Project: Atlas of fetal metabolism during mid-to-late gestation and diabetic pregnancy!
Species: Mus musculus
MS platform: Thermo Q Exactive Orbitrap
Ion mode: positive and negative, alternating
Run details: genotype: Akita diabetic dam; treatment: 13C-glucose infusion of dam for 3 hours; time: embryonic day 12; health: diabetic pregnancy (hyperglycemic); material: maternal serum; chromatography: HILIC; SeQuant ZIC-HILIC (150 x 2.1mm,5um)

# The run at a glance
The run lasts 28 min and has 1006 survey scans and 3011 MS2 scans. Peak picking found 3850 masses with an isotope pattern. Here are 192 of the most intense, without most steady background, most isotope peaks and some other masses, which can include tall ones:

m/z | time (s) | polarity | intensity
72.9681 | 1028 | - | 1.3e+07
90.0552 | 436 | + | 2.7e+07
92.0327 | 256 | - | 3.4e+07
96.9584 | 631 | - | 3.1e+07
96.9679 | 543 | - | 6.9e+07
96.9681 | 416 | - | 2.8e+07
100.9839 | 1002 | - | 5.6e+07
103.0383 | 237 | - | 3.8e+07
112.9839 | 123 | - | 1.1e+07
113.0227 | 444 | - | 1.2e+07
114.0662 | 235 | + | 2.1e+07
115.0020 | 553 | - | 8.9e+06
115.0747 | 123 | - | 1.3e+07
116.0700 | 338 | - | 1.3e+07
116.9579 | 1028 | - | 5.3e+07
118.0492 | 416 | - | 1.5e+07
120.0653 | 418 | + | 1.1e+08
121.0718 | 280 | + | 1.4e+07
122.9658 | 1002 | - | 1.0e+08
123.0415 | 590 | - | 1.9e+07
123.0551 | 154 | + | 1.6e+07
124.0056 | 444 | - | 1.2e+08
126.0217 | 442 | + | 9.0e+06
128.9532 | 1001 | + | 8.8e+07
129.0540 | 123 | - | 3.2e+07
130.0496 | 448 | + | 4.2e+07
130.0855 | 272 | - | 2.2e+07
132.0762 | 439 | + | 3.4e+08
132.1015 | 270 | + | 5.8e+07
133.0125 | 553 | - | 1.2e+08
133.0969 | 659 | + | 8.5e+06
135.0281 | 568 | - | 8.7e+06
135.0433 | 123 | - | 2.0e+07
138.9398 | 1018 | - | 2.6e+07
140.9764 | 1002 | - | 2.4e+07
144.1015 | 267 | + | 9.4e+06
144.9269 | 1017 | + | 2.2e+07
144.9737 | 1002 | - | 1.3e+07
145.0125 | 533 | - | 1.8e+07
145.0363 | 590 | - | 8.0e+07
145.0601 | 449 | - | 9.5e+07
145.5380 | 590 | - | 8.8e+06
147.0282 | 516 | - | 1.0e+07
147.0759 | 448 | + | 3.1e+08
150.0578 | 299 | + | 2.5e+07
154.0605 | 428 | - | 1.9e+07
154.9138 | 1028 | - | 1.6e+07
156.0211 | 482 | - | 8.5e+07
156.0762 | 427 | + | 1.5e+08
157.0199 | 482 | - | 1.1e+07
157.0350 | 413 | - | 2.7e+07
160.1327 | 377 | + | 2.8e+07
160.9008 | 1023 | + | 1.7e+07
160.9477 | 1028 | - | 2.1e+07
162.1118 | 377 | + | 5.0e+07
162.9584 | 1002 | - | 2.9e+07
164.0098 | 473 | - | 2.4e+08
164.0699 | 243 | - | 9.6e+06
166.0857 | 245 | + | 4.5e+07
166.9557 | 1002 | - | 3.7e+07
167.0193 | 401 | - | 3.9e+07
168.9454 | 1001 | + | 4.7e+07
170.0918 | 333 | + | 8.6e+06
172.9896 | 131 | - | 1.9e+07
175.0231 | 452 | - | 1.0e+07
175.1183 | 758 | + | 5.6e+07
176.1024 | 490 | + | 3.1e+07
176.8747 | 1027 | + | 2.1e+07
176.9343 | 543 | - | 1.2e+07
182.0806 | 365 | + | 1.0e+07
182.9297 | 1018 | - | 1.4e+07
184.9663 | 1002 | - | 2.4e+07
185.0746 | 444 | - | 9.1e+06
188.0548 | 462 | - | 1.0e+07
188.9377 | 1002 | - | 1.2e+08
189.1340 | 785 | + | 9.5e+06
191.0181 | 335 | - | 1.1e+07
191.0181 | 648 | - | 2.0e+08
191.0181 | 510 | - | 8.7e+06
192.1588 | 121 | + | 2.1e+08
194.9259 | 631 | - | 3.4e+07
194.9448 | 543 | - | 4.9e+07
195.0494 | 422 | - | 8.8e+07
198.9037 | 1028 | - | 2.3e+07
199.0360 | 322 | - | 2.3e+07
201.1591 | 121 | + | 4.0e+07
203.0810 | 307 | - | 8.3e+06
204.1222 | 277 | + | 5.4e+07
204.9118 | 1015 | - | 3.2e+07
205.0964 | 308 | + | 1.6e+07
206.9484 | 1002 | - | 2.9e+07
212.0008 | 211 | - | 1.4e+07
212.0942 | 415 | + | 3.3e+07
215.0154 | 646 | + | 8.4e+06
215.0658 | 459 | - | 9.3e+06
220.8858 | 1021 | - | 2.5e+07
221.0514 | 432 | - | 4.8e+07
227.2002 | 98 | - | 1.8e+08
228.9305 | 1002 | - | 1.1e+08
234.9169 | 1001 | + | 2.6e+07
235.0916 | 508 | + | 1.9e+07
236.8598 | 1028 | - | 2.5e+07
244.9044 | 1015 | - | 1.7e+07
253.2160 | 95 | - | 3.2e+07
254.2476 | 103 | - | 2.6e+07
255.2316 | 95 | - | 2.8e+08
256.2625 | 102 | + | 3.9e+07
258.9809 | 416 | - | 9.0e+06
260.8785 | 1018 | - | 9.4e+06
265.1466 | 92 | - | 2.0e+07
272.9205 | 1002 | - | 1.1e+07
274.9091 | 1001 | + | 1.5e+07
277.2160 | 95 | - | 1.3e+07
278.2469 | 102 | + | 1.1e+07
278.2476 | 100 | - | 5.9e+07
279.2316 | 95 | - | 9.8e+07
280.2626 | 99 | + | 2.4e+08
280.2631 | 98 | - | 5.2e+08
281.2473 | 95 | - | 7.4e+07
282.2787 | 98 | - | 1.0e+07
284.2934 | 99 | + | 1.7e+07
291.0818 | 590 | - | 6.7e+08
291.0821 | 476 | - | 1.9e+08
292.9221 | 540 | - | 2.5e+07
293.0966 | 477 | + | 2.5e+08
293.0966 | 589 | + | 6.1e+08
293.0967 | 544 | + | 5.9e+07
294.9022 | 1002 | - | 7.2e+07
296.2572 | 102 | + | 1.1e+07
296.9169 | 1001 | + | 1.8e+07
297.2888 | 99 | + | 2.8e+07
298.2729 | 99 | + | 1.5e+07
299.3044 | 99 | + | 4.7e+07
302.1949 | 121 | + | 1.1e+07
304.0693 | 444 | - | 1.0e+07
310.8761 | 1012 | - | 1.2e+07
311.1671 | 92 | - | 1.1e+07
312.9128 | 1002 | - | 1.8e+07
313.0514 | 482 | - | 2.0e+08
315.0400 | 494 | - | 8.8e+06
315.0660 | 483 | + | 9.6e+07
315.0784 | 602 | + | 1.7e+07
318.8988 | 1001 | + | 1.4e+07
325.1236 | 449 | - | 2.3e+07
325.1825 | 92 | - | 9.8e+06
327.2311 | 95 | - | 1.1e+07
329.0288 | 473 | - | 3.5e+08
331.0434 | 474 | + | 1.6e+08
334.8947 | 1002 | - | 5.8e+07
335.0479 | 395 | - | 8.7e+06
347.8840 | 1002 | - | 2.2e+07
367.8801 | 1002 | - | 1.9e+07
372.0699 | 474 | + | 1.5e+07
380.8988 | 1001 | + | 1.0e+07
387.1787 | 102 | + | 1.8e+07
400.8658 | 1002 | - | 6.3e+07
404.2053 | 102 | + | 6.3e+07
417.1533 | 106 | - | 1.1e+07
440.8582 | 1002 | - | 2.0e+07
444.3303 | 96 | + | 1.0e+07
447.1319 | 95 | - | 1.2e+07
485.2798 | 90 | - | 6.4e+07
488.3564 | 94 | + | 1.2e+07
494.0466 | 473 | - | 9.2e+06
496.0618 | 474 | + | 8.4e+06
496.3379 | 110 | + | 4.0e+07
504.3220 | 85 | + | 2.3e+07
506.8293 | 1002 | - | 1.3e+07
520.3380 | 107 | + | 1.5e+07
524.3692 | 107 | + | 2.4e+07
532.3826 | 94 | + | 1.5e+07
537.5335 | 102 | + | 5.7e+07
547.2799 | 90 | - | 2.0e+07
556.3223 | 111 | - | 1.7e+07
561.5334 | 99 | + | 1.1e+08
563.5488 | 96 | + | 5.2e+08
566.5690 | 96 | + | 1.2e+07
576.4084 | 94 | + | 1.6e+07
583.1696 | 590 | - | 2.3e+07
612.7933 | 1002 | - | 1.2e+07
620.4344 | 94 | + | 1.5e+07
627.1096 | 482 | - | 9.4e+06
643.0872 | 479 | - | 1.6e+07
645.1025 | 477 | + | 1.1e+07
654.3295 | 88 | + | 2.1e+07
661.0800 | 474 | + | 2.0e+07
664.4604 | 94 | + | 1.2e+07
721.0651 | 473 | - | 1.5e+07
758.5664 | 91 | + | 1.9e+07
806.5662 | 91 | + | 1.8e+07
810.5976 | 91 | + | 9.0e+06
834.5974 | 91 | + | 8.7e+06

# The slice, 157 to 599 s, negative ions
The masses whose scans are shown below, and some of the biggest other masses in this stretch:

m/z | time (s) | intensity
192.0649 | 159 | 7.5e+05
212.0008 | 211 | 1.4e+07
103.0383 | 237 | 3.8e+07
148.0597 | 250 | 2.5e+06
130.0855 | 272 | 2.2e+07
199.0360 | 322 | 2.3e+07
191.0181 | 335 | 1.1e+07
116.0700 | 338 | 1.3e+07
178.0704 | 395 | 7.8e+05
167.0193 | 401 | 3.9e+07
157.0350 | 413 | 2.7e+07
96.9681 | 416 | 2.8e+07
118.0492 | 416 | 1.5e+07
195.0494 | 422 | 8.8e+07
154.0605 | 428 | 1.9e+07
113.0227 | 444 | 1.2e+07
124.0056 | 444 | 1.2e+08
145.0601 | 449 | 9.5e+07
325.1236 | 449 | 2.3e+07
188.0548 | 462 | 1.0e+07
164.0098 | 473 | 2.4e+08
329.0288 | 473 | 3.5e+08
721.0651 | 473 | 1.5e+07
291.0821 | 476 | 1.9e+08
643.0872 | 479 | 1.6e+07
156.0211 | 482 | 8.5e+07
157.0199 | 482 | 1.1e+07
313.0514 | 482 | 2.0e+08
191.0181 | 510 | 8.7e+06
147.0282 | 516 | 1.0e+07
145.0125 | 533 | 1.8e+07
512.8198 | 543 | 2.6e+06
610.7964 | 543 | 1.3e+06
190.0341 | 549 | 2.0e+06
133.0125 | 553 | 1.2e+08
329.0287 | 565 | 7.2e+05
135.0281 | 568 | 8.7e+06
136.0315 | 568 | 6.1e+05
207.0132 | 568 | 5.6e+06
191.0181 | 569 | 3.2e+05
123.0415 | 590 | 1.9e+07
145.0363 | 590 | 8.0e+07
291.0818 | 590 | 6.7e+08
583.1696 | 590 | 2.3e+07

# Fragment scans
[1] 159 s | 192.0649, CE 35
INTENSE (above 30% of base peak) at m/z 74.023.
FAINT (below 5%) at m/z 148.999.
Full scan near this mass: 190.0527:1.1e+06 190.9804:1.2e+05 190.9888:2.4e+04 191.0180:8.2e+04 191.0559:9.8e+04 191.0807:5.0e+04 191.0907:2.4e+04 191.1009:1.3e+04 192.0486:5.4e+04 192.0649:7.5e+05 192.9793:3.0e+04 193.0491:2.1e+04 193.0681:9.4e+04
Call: Ion formula C10H10NO3-; adduct and structure open. This scan alone may not settle the call. Some main peaks are unassigned, so the spectrum may be mixed.

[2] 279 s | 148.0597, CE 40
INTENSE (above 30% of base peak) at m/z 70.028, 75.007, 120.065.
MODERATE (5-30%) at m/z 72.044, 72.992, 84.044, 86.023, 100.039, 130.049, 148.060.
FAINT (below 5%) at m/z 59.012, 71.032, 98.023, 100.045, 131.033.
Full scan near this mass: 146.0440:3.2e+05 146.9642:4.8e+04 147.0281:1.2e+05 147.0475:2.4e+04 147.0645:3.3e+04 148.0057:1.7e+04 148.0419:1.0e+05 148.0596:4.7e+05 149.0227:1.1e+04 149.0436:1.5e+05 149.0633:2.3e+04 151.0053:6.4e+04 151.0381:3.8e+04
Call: Neutral losses: H2O to 130.049, CO to 120.065.

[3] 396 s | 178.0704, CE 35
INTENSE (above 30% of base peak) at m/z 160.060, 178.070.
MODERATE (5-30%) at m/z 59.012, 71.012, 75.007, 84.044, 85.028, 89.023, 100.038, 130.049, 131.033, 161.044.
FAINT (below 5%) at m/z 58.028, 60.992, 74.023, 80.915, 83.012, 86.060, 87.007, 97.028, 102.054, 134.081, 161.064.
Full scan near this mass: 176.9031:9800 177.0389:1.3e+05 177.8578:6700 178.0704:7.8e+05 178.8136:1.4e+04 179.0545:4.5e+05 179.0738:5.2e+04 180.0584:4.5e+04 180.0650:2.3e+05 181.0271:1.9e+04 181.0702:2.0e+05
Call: Neutral losses: NH3 to 161.044, H2O to 160.060.

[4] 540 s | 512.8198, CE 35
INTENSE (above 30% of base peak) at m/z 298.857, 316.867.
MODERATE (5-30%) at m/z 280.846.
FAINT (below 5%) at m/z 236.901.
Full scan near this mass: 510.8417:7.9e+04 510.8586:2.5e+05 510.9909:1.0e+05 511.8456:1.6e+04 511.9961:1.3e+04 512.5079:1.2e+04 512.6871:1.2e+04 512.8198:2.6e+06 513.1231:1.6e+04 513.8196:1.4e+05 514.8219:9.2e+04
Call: Likely inorganic or metal-containing ion. Estimated probability 0.80.

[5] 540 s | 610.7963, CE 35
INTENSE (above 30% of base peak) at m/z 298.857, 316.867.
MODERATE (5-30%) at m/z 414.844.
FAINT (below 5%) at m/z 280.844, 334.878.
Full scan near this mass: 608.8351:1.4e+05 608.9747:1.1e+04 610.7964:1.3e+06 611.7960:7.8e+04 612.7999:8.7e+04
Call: Likely inorganic or metal-containing ion. Estimated probability 0.80.

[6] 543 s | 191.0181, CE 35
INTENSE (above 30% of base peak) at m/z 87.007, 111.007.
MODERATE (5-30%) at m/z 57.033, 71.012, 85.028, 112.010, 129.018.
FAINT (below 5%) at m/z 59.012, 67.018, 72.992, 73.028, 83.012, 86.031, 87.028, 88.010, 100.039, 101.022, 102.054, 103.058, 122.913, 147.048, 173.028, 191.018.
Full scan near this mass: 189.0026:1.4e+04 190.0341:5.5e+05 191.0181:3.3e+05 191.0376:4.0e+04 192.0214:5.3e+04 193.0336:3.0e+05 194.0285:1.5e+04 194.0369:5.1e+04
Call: Ion formula C6H7O7-; adduct and structure open. This scan alone may not settle the call. Some main peaks are unassigned, so the spectrum may be mixed.

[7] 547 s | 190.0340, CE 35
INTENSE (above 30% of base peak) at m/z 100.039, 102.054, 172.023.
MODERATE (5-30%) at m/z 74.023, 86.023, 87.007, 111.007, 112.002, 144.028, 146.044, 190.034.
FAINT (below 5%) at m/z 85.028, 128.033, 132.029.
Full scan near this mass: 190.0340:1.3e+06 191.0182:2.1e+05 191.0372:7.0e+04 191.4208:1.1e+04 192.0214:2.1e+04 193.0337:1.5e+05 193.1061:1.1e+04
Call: Best ion formula, uncertain: C6H8NO6-. The call may need more than this one scan.

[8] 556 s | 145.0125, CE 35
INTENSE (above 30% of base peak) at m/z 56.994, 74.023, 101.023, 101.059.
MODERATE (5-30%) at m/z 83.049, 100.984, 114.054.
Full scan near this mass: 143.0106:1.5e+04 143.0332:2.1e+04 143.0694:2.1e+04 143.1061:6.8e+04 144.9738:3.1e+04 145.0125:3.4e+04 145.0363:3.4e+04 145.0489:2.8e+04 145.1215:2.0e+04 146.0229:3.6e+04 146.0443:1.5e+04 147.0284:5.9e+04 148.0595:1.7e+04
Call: Ion formula C5H5O5-; adduct and structure open. This scan alone may not settle the call. Some main peaks are unassigned, so the spectrum may be mixed. The spectrum may be mixed.

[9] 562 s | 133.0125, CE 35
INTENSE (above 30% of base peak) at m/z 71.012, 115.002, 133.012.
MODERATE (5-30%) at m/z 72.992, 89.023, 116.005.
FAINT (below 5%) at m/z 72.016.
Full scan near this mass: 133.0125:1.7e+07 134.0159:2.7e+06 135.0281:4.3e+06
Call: Neutral losses: H2O to 115.002, C2H4O2 to 72.992.

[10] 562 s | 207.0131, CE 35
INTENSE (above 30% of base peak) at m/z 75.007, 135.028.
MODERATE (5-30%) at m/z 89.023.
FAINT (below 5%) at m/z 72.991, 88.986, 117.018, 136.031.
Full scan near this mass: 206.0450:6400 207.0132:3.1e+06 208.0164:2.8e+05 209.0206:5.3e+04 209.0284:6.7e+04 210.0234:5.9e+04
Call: Best ion formula, uncertain: C6H7O8-. This scan alone may not settle the call. Some main peaks are unassigned, so the spectrum may be mixed.

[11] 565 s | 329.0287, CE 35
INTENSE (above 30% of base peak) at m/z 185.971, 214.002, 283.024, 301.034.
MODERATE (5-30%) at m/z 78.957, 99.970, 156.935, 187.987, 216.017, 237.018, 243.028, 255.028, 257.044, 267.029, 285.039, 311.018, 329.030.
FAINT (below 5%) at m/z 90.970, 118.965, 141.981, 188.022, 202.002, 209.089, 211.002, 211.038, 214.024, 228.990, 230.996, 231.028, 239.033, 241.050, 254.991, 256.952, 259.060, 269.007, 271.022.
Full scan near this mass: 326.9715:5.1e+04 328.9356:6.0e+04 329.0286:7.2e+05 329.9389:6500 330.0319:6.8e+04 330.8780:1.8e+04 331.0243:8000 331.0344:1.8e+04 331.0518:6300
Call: Best ion formula, uncertain: C16H9O8-. The call may need more than this one scan. Estimated probability 0.69.
Annotated peaks: 231.028 = C12H7O5- (loss of C4H2O3) | 241.050 = C14H9O4- (loss of C2O4) | 257.044 = C14H9O5- (loss of C2O3) | 285.039 = C15H9O6- (loss of CO2) | 301.034 = C15H9O7- (loss of CO) | 329.030 = C16H9O8- (precursor)

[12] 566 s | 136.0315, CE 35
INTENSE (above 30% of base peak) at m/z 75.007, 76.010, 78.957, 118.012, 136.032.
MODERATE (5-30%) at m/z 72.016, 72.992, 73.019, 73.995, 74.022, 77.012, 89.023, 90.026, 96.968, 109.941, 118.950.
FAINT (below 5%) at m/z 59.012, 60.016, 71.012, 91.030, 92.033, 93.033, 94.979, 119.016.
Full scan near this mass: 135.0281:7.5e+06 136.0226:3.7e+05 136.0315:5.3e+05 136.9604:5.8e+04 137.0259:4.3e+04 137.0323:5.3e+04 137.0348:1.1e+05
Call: Neutral losses: CH2O2 to 90.026, C2H4O2 to 76.010.

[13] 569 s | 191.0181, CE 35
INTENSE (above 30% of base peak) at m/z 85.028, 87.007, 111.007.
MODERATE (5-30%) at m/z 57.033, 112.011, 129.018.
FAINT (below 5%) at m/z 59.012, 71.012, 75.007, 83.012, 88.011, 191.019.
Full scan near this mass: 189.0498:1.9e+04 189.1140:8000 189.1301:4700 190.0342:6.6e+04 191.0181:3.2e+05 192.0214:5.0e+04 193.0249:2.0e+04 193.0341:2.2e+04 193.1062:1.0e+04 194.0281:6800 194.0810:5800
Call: Ion formula C6H7O7-; adduct and structure open. This scan alone may not settle the call. Some main peaks are unassigned, so the spectrum may be mixed.

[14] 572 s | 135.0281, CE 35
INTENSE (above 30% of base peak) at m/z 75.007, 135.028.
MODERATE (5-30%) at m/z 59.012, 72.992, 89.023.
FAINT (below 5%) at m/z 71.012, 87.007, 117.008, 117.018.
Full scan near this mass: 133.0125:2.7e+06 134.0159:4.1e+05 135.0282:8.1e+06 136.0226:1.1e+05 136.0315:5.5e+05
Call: Neutral losses: CH2O2 to 89.023, C2H4O2 to 75.007.

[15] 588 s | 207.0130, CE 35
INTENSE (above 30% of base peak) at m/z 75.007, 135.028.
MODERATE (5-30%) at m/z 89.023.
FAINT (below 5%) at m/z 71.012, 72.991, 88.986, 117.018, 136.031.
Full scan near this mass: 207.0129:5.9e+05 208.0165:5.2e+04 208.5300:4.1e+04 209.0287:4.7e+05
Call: Best ion formula, uncertain: C6H7O8-. This scan alone may not settle the call. Some main peaks are unassigned, so the spectrum may be mixed.

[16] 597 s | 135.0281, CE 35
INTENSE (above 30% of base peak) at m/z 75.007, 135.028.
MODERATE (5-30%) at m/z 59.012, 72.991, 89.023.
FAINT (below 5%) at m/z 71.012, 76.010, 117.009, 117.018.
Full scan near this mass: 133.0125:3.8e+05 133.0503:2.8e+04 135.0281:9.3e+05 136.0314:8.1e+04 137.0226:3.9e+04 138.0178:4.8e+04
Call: Neutral losses: CH2O2 to 89.023, C2H4O2 to 75.007.

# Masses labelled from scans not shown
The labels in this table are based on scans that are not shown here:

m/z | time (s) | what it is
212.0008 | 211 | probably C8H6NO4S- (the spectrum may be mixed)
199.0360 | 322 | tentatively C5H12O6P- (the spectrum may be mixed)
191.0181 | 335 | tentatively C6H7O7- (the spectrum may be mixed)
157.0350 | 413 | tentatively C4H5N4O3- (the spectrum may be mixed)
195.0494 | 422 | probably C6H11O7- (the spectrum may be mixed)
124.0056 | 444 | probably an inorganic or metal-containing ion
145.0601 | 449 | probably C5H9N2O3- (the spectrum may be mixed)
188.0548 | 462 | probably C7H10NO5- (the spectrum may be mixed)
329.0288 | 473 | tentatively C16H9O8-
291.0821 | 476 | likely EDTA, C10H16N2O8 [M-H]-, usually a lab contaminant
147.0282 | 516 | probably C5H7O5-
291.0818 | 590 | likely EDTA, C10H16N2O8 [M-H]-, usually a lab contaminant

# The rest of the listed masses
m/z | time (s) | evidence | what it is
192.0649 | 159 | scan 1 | probably C10H10NO3- (the spectrum may be mixed)
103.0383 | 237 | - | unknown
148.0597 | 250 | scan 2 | unknown
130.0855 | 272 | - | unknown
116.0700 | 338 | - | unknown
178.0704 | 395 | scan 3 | unknown
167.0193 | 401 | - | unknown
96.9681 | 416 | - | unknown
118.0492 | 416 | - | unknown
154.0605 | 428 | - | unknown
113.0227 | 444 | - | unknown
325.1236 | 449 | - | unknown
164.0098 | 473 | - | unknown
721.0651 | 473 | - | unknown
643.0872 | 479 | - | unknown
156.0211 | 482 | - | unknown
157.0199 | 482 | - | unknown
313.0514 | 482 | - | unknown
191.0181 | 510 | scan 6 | probably C6H7O7- (the spectrum may be mixed)
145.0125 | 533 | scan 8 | probably C5H5O5- (the spectrum may be mixed)
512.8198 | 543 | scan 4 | probably an inorganic or metal-containing ion
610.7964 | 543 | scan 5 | probably an inorganic or metal-containing ion
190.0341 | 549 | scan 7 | tentatively C6H8NO6-
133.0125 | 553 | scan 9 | unknown
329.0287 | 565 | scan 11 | tentatively C16H9O8-
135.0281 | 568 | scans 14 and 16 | unknown
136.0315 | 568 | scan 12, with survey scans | probably an isotope peak of 135.0281
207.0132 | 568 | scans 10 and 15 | tentatively C6H7O8- (the spectrum may be mixed)
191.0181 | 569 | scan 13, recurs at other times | probably C6H7O7- (the spectrum may be mixed) (perhaps background, or a peak's tail)
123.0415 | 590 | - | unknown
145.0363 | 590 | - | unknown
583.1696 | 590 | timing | probably [2M-H]- of the molecule that gives 291.0818 (likely EDTA), usually a lab contaminant

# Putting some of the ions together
- At 590 s, 2 masses probably come from one molecule, likely EDTA (C10H16N2O8), usually a lab contaminant: 291.0818 [M-H]- and 583.1696 [2M-H]-.